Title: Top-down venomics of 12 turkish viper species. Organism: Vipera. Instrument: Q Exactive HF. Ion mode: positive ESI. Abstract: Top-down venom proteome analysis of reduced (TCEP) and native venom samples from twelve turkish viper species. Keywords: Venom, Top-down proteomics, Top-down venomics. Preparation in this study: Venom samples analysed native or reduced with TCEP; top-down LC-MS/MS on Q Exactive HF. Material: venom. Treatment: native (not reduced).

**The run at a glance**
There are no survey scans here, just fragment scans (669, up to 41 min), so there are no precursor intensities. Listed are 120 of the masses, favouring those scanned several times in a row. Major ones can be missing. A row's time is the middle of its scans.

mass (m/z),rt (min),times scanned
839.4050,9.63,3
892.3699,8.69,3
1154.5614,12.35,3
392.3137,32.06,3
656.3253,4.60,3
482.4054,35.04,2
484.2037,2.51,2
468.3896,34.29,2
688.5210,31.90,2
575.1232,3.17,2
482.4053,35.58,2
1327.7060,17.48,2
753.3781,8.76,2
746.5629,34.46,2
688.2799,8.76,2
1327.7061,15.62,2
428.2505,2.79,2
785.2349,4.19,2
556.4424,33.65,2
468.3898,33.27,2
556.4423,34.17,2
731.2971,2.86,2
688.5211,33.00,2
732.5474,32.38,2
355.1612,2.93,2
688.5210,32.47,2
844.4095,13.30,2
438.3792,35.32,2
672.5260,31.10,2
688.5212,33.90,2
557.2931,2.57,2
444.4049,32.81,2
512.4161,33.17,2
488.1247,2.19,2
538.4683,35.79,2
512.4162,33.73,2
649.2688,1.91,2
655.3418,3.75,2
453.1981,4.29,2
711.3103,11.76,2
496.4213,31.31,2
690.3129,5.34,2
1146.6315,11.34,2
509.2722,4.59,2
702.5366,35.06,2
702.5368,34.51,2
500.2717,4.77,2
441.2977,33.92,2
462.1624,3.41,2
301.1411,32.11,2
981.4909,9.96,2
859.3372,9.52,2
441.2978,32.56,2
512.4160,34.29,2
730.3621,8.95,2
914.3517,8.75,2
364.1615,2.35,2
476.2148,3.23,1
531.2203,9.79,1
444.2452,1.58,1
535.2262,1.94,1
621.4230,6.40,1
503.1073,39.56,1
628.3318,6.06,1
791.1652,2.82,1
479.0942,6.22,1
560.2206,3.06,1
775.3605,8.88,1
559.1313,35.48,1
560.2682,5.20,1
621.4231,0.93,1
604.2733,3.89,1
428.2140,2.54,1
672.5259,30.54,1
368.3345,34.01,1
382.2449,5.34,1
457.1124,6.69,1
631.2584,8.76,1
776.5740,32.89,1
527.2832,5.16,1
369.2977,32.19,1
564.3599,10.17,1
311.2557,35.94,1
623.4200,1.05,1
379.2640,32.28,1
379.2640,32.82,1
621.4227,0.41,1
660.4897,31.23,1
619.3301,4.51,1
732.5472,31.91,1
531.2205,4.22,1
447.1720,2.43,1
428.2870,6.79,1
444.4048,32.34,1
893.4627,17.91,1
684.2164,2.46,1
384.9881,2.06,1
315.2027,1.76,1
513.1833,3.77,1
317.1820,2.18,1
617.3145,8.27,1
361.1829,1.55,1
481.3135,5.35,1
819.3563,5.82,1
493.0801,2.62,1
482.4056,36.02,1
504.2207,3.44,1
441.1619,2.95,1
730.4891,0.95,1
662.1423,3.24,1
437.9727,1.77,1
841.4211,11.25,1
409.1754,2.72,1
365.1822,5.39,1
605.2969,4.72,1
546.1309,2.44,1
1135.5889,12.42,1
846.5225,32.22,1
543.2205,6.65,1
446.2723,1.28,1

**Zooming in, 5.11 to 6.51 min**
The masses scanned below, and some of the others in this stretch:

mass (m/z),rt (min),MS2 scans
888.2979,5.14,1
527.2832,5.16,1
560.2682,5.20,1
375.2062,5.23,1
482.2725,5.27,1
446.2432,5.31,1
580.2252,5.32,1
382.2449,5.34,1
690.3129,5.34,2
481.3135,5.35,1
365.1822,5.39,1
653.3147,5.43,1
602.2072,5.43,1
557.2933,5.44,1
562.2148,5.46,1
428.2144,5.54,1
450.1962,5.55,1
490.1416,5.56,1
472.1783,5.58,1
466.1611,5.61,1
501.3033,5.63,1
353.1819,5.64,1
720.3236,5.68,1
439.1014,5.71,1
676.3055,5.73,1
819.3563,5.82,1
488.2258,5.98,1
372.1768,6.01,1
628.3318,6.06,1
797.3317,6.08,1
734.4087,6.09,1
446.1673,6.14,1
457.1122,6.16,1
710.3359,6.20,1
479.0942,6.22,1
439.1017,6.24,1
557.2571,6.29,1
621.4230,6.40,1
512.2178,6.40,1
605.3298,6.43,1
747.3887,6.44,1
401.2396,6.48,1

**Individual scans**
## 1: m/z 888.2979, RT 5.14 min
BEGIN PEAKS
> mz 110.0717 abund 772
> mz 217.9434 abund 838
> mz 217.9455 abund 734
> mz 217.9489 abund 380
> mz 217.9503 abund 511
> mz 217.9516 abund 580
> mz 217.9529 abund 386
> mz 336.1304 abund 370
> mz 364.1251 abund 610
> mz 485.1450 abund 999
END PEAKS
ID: By mass alone: 110.0717 C5H8N3+. Possible markers: 110.0717 (histidine immonium). Formula: undetermined. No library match.

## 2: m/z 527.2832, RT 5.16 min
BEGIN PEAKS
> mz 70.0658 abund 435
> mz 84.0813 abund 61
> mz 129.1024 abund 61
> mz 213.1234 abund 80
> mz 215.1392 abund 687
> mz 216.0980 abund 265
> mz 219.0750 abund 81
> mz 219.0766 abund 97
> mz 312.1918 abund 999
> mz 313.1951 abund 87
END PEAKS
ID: By mass alone: 129.1024 C6H13N2O+, 84.0813 C5H10N+, 70.0658 C4H8N+. Possible markers: 70.0658 (proline immonium). Formula: undetermined. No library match.

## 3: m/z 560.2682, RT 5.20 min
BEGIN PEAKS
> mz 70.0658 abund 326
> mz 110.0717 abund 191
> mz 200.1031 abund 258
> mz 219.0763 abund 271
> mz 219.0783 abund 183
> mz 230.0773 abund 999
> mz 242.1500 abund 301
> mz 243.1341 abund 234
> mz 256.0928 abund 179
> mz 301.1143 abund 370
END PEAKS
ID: By mass alone: 110.0717 C5H8N3+, 70.0658 C4H8N+. Possible markers: 110.0717 (histidine immonium), 70.0658 (proline immonium). Formula: undetermined. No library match.

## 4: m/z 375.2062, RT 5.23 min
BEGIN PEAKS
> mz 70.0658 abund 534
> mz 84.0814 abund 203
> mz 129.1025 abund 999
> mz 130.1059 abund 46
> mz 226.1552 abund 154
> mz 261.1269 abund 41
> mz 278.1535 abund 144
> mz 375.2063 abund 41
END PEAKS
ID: Ion C16H31N4O4S+, likely [M+H]+ of C16H30N4O4S; structure open.
Annotated peaks: 375.2063 precursor; 278.1535 C11H24N3O3S+ (loss of C5H7NO); 261.1269 C11H21N2O3S+; 226.1552 C11H20N3O2+; 129.1025 C6H13N2O+; 84.0814 C5H10N+; 70.0658 C4H8N+
Candidates for C16H30N4O4S [M+H]+, with the chance of each: Pro-Lys-Met, CSCCC(NC(=O)C(CCCCN)NC(=O)C1CCCN1)C(=O)O 37%; methionylprolyllysine, CSCCC(N)C(=O)N1CCCC1C(=O)NC(CCCCN)C(=O)O 13%; Pro-Met-Lys, CSCCC(NC(=O)C1CCCN1)C(=O)NC(CCCCN)C(=O)O 8%; Lys-Pro-Met, CSCCC(NC(=O)C1CCCN1C(=O)C(N)CCCCN)C(=O)O 4%; Lys-Met-Pro, CSCCC(NC(=O)C(N)CCCCN)C(=O)N1CCCC1C(=O)O 3%; none of these 35%

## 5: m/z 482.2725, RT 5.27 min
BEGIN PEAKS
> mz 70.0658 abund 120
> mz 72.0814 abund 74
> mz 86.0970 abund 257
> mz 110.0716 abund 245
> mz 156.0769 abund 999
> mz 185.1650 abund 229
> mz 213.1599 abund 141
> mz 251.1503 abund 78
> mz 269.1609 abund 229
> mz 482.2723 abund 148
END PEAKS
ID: Ion C21H36N7O6+, likely [M+H]+ of C21H35N7O6; structure open. Likely class: Polypeptides.
Annotated peaks: 482.2723 precursor; 269.1609 C12H21N4O3+; 213.1599 C11H21N2O2+; 185.1650 C10H21N2O+; 156.0769 C6H10N3O2+; 110.0716 C5H8N3+; 86.0970 C5H12N+; 72.0814 C4H10N+; 70.0658 C4H8N+

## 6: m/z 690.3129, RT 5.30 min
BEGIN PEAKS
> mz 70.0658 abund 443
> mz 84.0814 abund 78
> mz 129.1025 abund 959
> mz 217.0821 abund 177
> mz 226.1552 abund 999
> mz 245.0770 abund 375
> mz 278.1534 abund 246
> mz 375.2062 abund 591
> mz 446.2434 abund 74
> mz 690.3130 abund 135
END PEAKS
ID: By mass alone: 129.1025 C6H13N2O+, 84.0814 C5H10N+. Formula: undetermined. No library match.

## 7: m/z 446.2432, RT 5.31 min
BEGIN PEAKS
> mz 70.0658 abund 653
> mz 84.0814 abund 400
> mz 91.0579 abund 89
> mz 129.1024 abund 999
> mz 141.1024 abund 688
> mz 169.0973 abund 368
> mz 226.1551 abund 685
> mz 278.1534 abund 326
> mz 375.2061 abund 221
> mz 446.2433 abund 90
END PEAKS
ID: Ion C19H36N5O5S+, likely [M+H]+ of C19H35N5O5S; structure open.
Annotated peaks: 446.2433 precursor; 375.2061 C16H31N4O4S+ (loss of C3H5NO); 278.1534 C11H24N3O3S+; 226.1551 C11H20N3O2+; 169.0973 C8H13N2O2+; 141.1024 C7H13N2O+; 129.1024 C6H13N2O+; 91.0579 C4H11S+; 84.0814 C5H10N+; 70.0658 C4H8N+

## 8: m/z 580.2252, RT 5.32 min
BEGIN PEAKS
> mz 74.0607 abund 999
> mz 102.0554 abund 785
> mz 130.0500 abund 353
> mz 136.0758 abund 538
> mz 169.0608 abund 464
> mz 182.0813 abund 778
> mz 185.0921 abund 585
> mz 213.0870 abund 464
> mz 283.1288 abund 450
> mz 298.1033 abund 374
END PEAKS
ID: Ion formula probably C25H34N5O11+.
Annotated peaks: 298.1033 C12H16N3O6+; 283.1288 C13H19N2O5+; 213.0870 C9H13N2O4+; 185.0921 C8H13N2O3+; 182.0813 C9H12NO3+; 169.0608 C7H9N2O3+; 136.0758 C8H10NO+; 130.0500 C5H8NO3+; 102.0554 C4H8NO2+; 74.0607 C3H8NO+

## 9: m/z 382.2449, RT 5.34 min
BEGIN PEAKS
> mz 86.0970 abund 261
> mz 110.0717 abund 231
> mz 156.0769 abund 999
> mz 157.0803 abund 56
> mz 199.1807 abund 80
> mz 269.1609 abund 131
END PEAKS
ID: [M+H]+ of C18H31N5O4; a weak lead is CCC(C)C(NC(=O)C(N)CC(C)C)C(=O)NC(Cc1cnc[nH]1)C(=O)O or something close to it.
Annotated peaks: 269.1609 C12H21N4O3+; 199.1807 C11H23N2O+; 156.0769 C6H10N3O2+; 110.0717 C5H8N3+; 86.0970 C5H12N+

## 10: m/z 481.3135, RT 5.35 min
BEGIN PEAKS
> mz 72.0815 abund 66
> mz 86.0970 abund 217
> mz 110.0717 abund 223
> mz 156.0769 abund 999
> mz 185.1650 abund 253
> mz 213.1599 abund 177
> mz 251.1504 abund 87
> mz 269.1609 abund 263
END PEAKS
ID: Ion C23H41N6O5+, likely [M+H]+ of C23H40N6O5; structure open.
Annotated peaks: 269.1609 C12H21N4O3+; 251.1504 C12H19N4O2+; 213.1599 C11H21N2O2+; 185.1650 C10H21N2O+; 156.0769 C6H10N3O2+; 110.0717 C5H8N3+; 86.0970 C5H12N+; 72.0815 C4H10N+

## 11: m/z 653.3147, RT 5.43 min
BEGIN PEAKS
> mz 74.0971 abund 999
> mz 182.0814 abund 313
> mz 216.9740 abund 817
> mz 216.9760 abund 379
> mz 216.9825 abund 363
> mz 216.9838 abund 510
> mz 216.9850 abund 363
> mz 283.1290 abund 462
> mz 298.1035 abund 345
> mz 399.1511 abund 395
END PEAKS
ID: By mass alone: 74.0971 C4H12N+. Formula: undetermined. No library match.

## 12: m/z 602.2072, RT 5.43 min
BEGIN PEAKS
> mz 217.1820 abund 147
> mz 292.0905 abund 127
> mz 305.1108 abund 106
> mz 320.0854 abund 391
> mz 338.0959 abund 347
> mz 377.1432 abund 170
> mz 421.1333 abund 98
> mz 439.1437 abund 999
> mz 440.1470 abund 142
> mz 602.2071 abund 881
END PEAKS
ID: Formula: undetermined. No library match.

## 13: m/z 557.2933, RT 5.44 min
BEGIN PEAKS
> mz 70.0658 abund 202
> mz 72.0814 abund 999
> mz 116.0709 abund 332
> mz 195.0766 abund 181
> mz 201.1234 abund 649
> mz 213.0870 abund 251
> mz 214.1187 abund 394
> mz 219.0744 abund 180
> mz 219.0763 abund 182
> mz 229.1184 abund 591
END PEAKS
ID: By mass alone: 116.0709 C5H10NO2+, 72.0814 C4H10N+, 70.0658 C4H8N+. Possible markers: 70.0658 (proline immonium). Formula: undetermined. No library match.

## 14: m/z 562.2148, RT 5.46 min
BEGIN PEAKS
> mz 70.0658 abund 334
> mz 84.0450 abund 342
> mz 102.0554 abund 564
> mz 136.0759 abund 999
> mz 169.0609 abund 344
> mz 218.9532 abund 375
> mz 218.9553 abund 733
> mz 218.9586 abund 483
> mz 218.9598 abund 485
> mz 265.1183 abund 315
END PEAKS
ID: By mass alone: 169.0609 C7H9N2O3+, 136.0759 C8H10NO+, 102.0554 C4H8NO2+, 84.0450 C4H6NO+, 70.0658 C4H8N+. Possible markers: 136.0759 (tyrosine immonium), 84.0450 (glutamate or glutamine fragment), 70.0658 (proline immonium). Formula: undetermined. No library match.

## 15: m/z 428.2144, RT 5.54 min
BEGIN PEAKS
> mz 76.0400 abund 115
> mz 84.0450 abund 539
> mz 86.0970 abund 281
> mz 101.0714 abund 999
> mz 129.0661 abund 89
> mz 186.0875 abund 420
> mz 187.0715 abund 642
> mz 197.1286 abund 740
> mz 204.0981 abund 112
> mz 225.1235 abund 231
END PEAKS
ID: Ion C18H30N5O7+, likely [M+H]+ of C18H29N5O7; structure open.
Annotated peaks: 225.1235 C11H17N2O3+; 204.0981 C7H14N3O4+; 197.1286 C10H17N2O2+; 187.0715 C7H11N2O4+; 186.0875 C7H12N3O3+; 129.0661 C5H9N2O2+; 101.0714 C4H9N2O+; 86.0970 C5H12N+; 84.0450 C4H6NO+; 76.0400 C2H6NO2+

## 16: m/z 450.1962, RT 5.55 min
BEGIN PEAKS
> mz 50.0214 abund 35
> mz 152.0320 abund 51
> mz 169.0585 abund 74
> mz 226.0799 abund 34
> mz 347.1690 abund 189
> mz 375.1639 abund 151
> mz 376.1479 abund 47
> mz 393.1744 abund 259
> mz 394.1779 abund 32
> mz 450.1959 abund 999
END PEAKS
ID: Appears at about the same time as scan 15, and together they fit one molecule, C18H29N5O7, as [M+H]+ there and [M+Na]+ here. So this ion is probably C18H29N5NaO7+.
Annotated peaks: 450.1959 precursor; 393.1744 C16H26N4NaO6+ (loss of C2H3NO); 376.1479 C16H23N3NaO6+ (loss of C2H6N2O); 375.1639 C16H24N4NaO5+ (loss of C2H5NO2); 347.1690 C15H24N4NaO4+; 226.0799 C7H13N3NaO4+; 169.0585 C5H10N2NaO3+; 152.0320 C5H7NNaO3+

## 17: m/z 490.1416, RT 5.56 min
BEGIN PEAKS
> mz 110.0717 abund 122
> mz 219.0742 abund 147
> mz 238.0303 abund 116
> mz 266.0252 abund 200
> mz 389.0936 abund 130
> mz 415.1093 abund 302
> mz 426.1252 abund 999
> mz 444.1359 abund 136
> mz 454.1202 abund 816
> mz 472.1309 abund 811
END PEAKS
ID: By mass alone: 110.0717 C5H8N3+. Formula: undetermined. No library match.

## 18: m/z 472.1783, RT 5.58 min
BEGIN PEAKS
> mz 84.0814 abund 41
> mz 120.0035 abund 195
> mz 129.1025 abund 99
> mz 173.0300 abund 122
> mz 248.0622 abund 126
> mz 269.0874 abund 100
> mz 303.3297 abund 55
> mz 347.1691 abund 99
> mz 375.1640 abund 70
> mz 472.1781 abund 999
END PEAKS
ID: Comes out with scan 15, and together they fit one molecule, C18H29N5O7, as [M+H]+ there and [M+2Na-H]+ here. Going by this scan only: By mass alone: 129.1025 C6H13N2O+, 84.0814 C5H10N+. Possible markers: 84.0814 (lysine or pipecolate immonium). Tentative formulas, best first: C17H34N3O8S2+, score 0.17. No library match.

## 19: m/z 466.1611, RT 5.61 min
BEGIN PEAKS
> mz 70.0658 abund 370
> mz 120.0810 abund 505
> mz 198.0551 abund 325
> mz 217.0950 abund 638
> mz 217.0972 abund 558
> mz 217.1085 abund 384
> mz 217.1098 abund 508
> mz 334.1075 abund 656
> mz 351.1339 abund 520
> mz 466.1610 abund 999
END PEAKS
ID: By mass alone: 120.0810 C8H10N+, 70.0658 C4H8N+. Possible markers: 120.0810 (phenylalanine immonium), 70.0658 (proline immonium). Formula: undetermined. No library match.

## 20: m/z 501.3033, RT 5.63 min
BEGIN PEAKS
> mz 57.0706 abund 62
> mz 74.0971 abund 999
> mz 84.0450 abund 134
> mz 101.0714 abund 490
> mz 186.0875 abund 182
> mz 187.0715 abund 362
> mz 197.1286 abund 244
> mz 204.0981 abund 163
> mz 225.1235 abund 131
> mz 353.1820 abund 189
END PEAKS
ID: Ion formula probably C22H41N6O7+. The call may need more than this one scan.
Annotated peaks: 353.1820 C16H25N4O5+; 225.1235 C11H17N2O3+; 204.0981 C7H14N3O4+; 197.1286 C10H17N2O2+; 187.0715 C7H11N2O4+; 186.0875 C7H12N3O3+; 101.0714 C4H9N2O+; 84.0450 C4H6NO+; 74.0971 C4H12N+; 57.0706 C4H9+

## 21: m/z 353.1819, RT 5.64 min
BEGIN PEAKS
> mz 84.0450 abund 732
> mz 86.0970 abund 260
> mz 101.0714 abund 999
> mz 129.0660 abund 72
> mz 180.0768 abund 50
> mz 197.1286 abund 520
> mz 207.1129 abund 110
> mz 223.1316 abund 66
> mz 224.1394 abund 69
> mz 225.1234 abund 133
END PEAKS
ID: Ion formula probably C16H25N4O5+.
Annotated peaks: 225.1234 C11H17N2O3+; 224.1394 C11H18N3O2+; 207.1129 C11H15N2O2+; 197.1286 C10H17N2O2+; 180.0768 C8H10N3O2+; 129.0660 C5H9N2O2+; 101.0714 C4H9N2O+; 86.0970 C5H12N+; 84.0450 C4H6NO+

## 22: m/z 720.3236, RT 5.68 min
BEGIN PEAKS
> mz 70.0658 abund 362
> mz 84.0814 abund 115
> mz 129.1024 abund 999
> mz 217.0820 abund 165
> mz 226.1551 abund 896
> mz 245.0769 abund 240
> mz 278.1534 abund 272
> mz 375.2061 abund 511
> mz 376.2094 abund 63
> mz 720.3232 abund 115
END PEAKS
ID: By mass alone: 129.1024 C6H13N2O+, 84.0814 C5H10N+, 70.0658 C4H8N+. Possible markers: 70.0658 (proline immonium). Formula: undetermined. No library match.

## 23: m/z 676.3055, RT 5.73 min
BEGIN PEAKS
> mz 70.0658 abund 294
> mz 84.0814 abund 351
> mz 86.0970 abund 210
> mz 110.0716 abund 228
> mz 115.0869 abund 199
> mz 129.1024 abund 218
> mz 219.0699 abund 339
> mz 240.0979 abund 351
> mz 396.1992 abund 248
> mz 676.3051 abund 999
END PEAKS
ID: Ion C29H42N9O10+, likely [M+H]+ of C29H41N9O10; structure open. This scan alone may not settle the call.
Annotated peaks: 676.3051 precursor; 240.0979 C10H14N3O4+; 129.1024 C6H13N2O+; 115.0869 C5H11N2O+; 110.0716 C5H8N3+; 86.0970 C5H12N+; 84.0814 C5H10N+; 70.0658 C4H8N+
Candidates for C29H41N9O10 [M+H]+, with the chance of each: N=C(N)NCCCC(NC(=O)C(CCC(N)=O)NC(=O)C1CCC(=O)N1)C(=O)NC(Cc1ccccc1)C(=O)NC(CC(=O)O)C(=O)O (in silico) 13%; none of these 87%

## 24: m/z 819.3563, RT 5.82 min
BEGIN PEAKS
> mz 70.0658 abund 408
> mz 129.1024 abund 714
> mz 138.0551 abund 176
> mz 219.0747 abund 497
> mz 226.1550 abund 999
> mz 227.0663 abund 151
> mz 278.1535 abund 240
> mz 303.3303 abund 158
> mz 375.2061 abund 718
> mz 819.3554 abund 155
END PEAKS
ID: By mass alone: 138.0551 C7H8NO2+, 129.1024 C6H13N2O+, 70.0658 C4H8N+. Possible markers: 70.0658 (proline immonium). Formula: undetermined. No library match.

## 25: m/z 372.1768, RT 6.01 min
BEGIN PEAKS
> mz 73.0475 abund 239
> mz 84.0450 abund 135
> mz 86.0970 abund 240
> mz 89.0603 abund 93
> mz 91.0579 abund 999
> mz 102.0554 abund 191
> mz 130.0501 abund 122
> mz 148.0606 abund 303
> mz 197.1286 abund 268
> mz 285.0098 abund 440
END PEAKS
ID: By mass alone: 148.0606 C5H10NO4+, 130.0501 C5H8NO3+, 102.0554 C4H8NO2+, 89.0603 C4H9O2+, 86.0970 C5H12N+, 84.0450 C4H6NO+. Possible markers: 86.0970 (leucine or isoleucine immonium). Formula: undetermined. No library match.

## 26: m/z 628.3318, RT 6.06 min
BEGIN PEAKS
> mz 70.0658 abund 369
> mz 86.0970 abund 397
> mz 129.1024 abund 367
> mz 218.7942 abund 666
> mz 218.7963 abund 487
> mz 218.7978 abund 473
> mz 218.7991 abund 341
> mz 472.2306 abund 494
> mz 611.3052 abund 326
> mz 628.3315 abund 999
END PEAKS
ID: By mass alone: 129.1024 C6H13N2O+, 86.0970 C5H12N+, 70.0658 C4H8N+. Possible markers: 86.0970 (leucine or isoleucine immonium), 70.0658 (proline immonium). Formula: undetermined. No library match.

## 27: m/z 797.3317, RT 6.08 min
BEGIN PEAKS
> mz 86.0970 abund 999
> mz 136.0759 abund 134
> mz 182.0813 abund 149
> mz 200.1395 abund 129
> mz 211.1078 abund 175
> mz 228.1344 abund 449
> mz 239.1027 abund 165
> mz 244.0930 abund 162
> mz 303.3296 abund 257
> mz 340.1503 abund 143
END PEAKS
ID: By mass alone: 136.0759 C8H10NO+, 86.0970 C5H12N+. Possible markers: 86.0970 (leucine or isoleucine immonium). Formula: undetermined. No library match.

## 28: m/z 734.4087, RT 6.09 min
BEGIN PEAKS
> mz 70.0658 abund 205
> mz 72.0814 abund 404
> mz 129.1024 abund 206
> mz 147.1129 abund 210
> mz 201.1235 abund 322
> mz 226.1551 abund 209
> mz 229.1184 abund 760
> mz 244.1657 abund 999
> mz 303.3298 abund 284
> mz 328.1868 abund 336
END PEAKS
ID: By mass alone: 147.1129 C6H15N2O2+, 129.1024 C6H13N2O+, 72.0814 C4H10N+, 70.0658 C4H8N+. Possible markers: 70.0658 (proline immonium). Formula: undetermined. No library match.

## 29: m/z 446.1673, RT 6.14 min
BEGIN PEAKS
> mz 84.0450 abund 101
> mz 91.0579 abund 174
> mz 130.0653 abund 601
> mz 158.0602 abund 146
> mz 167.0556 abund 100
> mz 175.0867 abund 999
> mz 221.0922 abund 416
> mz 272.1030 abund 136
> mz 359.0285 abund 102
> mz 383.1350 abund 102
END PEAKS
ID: Ion C20H24N5O7+, likely [M+H]+ of C20H23N5O7; structure open.
Annotated peaks: 383.1350 C19H19N4O5+ (loss of CH5NO2); 272.1030 C14H14N3O3+; 221.0922 C11H13N2O3+; 175.0867 C10H11N2O+; 167.0556 C5H11O6+; 158.0602 C10H8NO+; 130.0653 C9H8N+; 84.0450 C4H6NO+
Candidates for C20H23N5O7 [M+H]+, with the chance of each: NC(=O)CC(NC(=O)C1CCC(=O)N1)C(=O)NC(Cc1c[nH]c2ccc(O)cc12)C(=O)O (in silico) 10%; none of these 90%

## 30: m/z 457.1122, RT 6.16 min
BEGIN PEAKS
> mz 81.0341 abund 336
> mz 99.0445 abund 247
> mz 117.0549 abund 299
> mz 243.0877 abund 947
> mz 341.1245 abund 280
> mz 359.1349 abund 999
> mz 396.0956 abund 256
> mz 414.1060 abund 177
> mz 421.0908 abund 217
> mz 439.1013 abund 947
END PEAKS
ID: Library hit: flavin mononucleotide; C17H21N4O9P; [M+H]+; Cc1cc2nc3c(=O)[nH]c(=O)nc-3n(CC(O)C(O)C(O)COP(=O)(O)O)c2cc1C.
Annotated peaks: 439.1013 C17H20N4O8P+ (loss of H2O); 421.0908 C17H18N4O7P+ (loss of 2 H2O); 414.1060 C16H21N3O8P+ (loss of HNCO); 396.0956 C16H19N3O7P+ (loss of CH3NO2); 359.1349 C17H19N4O5+ (loss of H3PO4); 117.0549 C5H9O3+; 99.0445 C5H7O2+; 81.0341 C5H5O+

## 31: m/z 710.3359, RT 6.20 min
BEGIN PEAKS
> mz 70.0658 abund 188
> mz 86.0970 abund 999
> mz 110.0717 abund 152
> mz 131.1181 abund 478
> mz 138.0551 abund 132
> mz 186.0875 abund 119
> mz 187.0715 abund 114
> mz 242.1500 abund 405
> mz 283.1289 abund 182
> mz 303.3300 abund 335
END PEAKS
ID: By mass alone: 138.0551 C7H8NO2+, 131.1181 C6H15N2O+, 110.0717 C5H8N3+, 86.0970 C5H12N+, 70.0658 C4H8N+. Possible markers: 110.0717 (histidine immonium), 86.0970 (leucine or isoleucine immonium), 70.0658 (proline immonium). Formula: undetermined. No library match.

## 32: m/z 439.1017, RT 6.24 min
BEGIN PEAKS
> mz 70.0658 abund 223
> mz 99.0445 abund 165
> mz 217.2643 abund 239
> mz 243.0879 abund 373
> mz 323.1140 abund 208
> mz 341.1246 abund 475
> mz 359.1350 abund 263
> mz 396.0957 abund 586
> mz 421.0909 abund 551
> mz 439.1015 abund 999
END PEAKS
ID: Elutes with scan 30, and the two masses fit one molecule, C17H21N4O9P, as [M+H]+ there and [M+H-H2O]+ here. So this ion is probably C17H20N4O8P+.
Annotated peaks: 439.1015 precursor; 421.0909 C17H18N4O7P+ (loss of H2O); 396.0957 C16H19N3O7P+ (loss of HNCO); 359.1350 C17H19N4O5+ (loss of HPO3); 341.1246 C17H17N4O4+ (loss of H3PO4); 243.0879 C12H11N4O2+; 99.0445 C5H7O2+; 70.0658 C4H8N+
Candidates, with the chance of each: Cc1cc2nc3c(O)nc(=O)nc-3n(CC(O)C(O)C3COP(=O)(O)O3)c2cc1C as [M+H]+ 8%; flavin mononucleotide, Cc1cc2nc3c(O)nc(=O)nc-3n(CC(O)C(O)C(O)COP(=O)(O)O)c2cc1C as [M+H-H2O]+ 4%; none of these 88%

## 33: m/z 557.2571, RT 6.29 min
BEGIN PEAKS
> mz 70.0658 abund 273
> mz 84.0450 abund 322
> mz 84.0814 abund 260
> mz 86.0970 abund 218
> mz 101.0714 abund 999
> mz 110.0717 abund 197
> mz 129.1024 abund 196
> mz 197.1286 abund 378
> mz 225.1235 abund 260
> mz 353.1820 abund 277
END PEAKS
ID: By mass alone: 129.1024 C6H13N2O+, 110.0717 C5H8N3+, 101.0714 C4H9N2O+, 86.0970 C5H12N+, 84.0814 C5H10N+, 84.0450 C4H6NO+, 70.0658 C4H8N+. Possible markers: 110.0717 (histidine immonium), 86.0970 (leucine or isoleucine immonium), 84.0814 (lysine or pipecolate immonium). Formula: undetermined. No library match.

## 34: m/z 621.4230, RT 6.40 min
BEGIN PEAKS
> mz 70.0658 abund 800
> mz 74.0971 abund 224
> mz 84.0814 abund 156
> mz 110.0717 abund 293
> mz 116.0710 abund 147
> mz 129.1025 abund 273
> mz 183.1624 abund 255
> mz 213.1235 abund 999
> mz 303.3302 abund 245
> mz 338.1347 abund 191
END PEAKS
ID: By mass alone: 129.1025 C6H13N2O+, 116.0710 C5H10NO2+, 110.0717 C5H8N3+, 84.0814 C5H10N+, 74.0971 C4H12N+. Possible markers: 110.0717 (histidine immonium), 84.0814 (lysine or pipecolate immonium). Formula: undetermined. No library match.

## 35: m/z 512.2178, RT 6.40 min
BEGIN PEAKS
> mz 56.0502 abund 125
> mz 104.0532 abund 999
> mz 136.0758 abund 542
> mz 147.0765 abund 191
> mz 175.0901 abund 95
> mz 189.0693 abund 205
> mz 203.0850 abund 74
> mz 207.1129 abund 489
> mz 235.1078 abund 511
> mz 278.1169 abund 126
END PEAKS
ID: Ion formula probably C22H34N5O7S+.
Annotated peaks: 278.1169 C10H20N3O4S+; 235.1078 C12H15N2O3+; 207.1129 C11H15N2O2+; 203.0850 C8H15N2O2S+; 175.0901 C7H15N2OS+; 147.0765 C5H11N2O3+; 136.0758 C8H10NO+; 104.0532 C4H10NS+; 56.0502 C3H6N+
Candidates for C22H33N5O7S [M+H]+, with the chance of each: CSCCC(NC(=O)C(C)NC(=O)C(Cc1ccc(O)cc1)NC(=O)C(C)N)C(=O)NCC(=O)O 14%; Met-Phe-Ser-Gln, CSCCC(N)C(=O)NC(Cc1ccccc1)C(=O)NC(CO)C(=O)NC(CCC(N)=O)C(=O)O 3%; none of these 83%

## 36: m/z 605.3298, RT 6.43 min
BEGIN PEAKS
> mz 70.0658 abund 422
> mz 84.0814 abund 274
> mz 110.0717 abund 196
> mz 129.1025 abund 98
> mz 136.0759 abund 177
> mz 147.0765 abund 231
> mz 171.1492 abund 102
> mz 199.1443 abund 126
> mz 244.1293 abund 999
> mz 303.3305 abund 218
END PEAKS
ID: Ion formula probably C29H45N6O8+.
Annotated peaks: 244.1293 C10H18N3O4+; 199.1443 C10H19N2O2+; 171.1492 C9H19N2O+; 147.0765 C5H11N2O3+; 136.0759 C8H10NO+; 129.1025 C6H13N2O+; 110.0717 C5H8N3+; 84.0814 C5H10N+; 70.0658 C4H8N+

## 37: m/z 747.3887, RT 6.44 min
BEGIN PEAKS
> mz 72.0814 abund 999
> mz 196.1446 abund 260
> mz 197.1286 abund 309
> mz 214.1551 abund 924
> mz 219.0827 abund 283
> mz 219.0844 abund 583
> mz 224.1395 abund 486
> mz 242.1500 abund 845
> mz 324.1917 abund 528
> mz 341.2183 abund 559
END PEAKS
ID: By mass alone: 72.0814 C4H10N+. Formula: undetermined. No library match.

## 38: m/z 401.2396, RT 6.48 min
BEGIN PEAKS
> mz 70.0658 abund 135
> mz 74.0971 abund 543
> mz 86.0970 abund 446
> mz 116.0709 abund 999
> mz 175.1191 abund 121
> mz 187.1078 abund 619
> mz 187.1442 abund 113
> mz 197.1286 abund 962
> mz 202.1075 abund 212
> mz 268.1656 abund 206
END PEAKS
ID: Ion C18H33N4O6+, likely [M+H]+ of C18H32N4O6; structure open. Likely class: Polypeptides.
Annotated peaks: 268.1656 C13H22N3O3+; 202.1075 C9H16NO4+; 197.1286 C10H17N2O2+; 187.1442 C9H19N2O2+; 187.1078 C8H15N2O3+; 175.1191 C6H15N4O2+; 116.0709 C5H10NO2+; 86.0970 C5H12N+; 74.0971 C4H12N+; 70.0658 C4H8N+
Candidates for C18H32N4O6 [M+H]+, with the chance of each: CC(C)CC(N)C(=O)NC(C(=O)NC(C)C(=O)N1CCCC1C(=O)O)C(C)O (in silico) 13%; CCC(C)C(N)C(=O)NC(C(=O)NC(C)C(=O)N1CCCC1C(=O)O)C(C)O (in silico) 6%; none of these 81%

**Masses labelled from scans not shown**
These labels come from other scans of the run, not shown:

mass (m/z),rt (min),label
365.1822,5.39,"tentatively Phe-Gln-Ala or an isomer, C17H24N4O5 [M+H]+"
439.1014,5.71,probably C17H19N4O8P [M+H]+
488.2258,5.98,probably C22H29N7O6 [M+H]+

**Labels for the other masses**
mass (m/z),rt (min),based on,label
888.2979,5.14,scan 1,unknown
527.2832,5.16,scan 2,unknown
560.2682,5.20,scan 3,unknown
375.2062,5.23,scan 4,probably C16H30N4O4S [M+H]+
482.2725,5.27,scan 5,probably C21H35N7O6 [M+H]+
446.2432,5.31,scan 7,probably C19H35N5O5S [M+H]+
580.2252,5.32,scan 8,tentatively C25H34N5O11+
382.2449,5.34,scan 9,"tentatively CCC(C)C(NC(=O)C(N)CC(C)C)C(=O)NC(Cc1cnc[nH]1)C(=O)O or an isomer, C18H31N5O4 [M+H]+"
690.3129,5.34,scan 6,unknown
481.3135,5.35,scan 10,probably C23H40N6O5 [M+H]+
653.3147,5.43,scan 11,unknown
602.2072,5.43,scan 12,unknown
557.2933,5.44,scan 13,unknown
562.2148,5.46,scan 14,unknown
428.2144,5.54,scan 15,probably C18H29N5O7 [M+H]+
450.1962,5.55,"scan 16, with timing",probably [M+Na]+ of the molecule that gives 428.2144 (C18H29N5O7)
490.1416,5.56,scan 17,unknown
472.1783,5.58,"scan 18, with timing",probably [M+2Na-H]+ of the molecule that gives 428.2144 (C18H29N5O7)
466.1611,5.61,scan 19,unknown
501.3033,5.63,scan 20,tentatively C22H41N6O7+
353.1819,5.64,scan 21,tentatively C16H25N4O5+
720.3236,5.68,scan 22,unknown
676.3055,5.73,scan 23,probably C29H41N9O10 [M+H]+
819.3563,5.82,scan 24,unknown
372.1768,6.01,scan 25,unknown
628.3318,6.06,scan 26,unknown
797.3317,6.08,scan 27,unknown
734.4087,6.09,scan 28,unknown
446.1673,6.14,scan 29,probably C20H23N5O7 [M+H]+
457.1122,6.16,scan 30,"putatively flavin mononucleotide, C17H21N4O9P [M+H]+"
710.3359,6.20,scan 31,unknown
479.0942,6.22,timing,probably [M+Na]+ of the molecule that gives 457.1122 (putatively flavin mononucleotide)
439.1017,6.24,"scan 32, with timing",probably [M+H-H2O]+ of the molecule that gives 457.1122 (putatively flavin mononucleotide)
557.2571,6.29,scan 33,unknown
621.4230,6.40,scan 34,unknown
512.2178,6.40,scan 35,tentatively C22H34N5O7S+
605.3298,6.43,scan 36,tentatively C29H45N6O8+
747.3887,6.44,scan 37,unknown
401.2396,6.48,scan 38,probably C18H32N4O6 [M+H]+

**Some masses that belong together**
- At 5.54 min, 3 masses probably come from one molecule, C18H29N5O7: 428.2144 [M+H]+, 450.1962 [M+Na]+ and 472.1783 [M+2Na-H]+.
- At 6.16 min, 3 masses probably come from one molecule, putatively flavin mononucleotide (C17H21N4O9P): 457.1122 [M+H]+, 479.0942 [M+Na]+ and 439.1017 [M+H-H2O]+.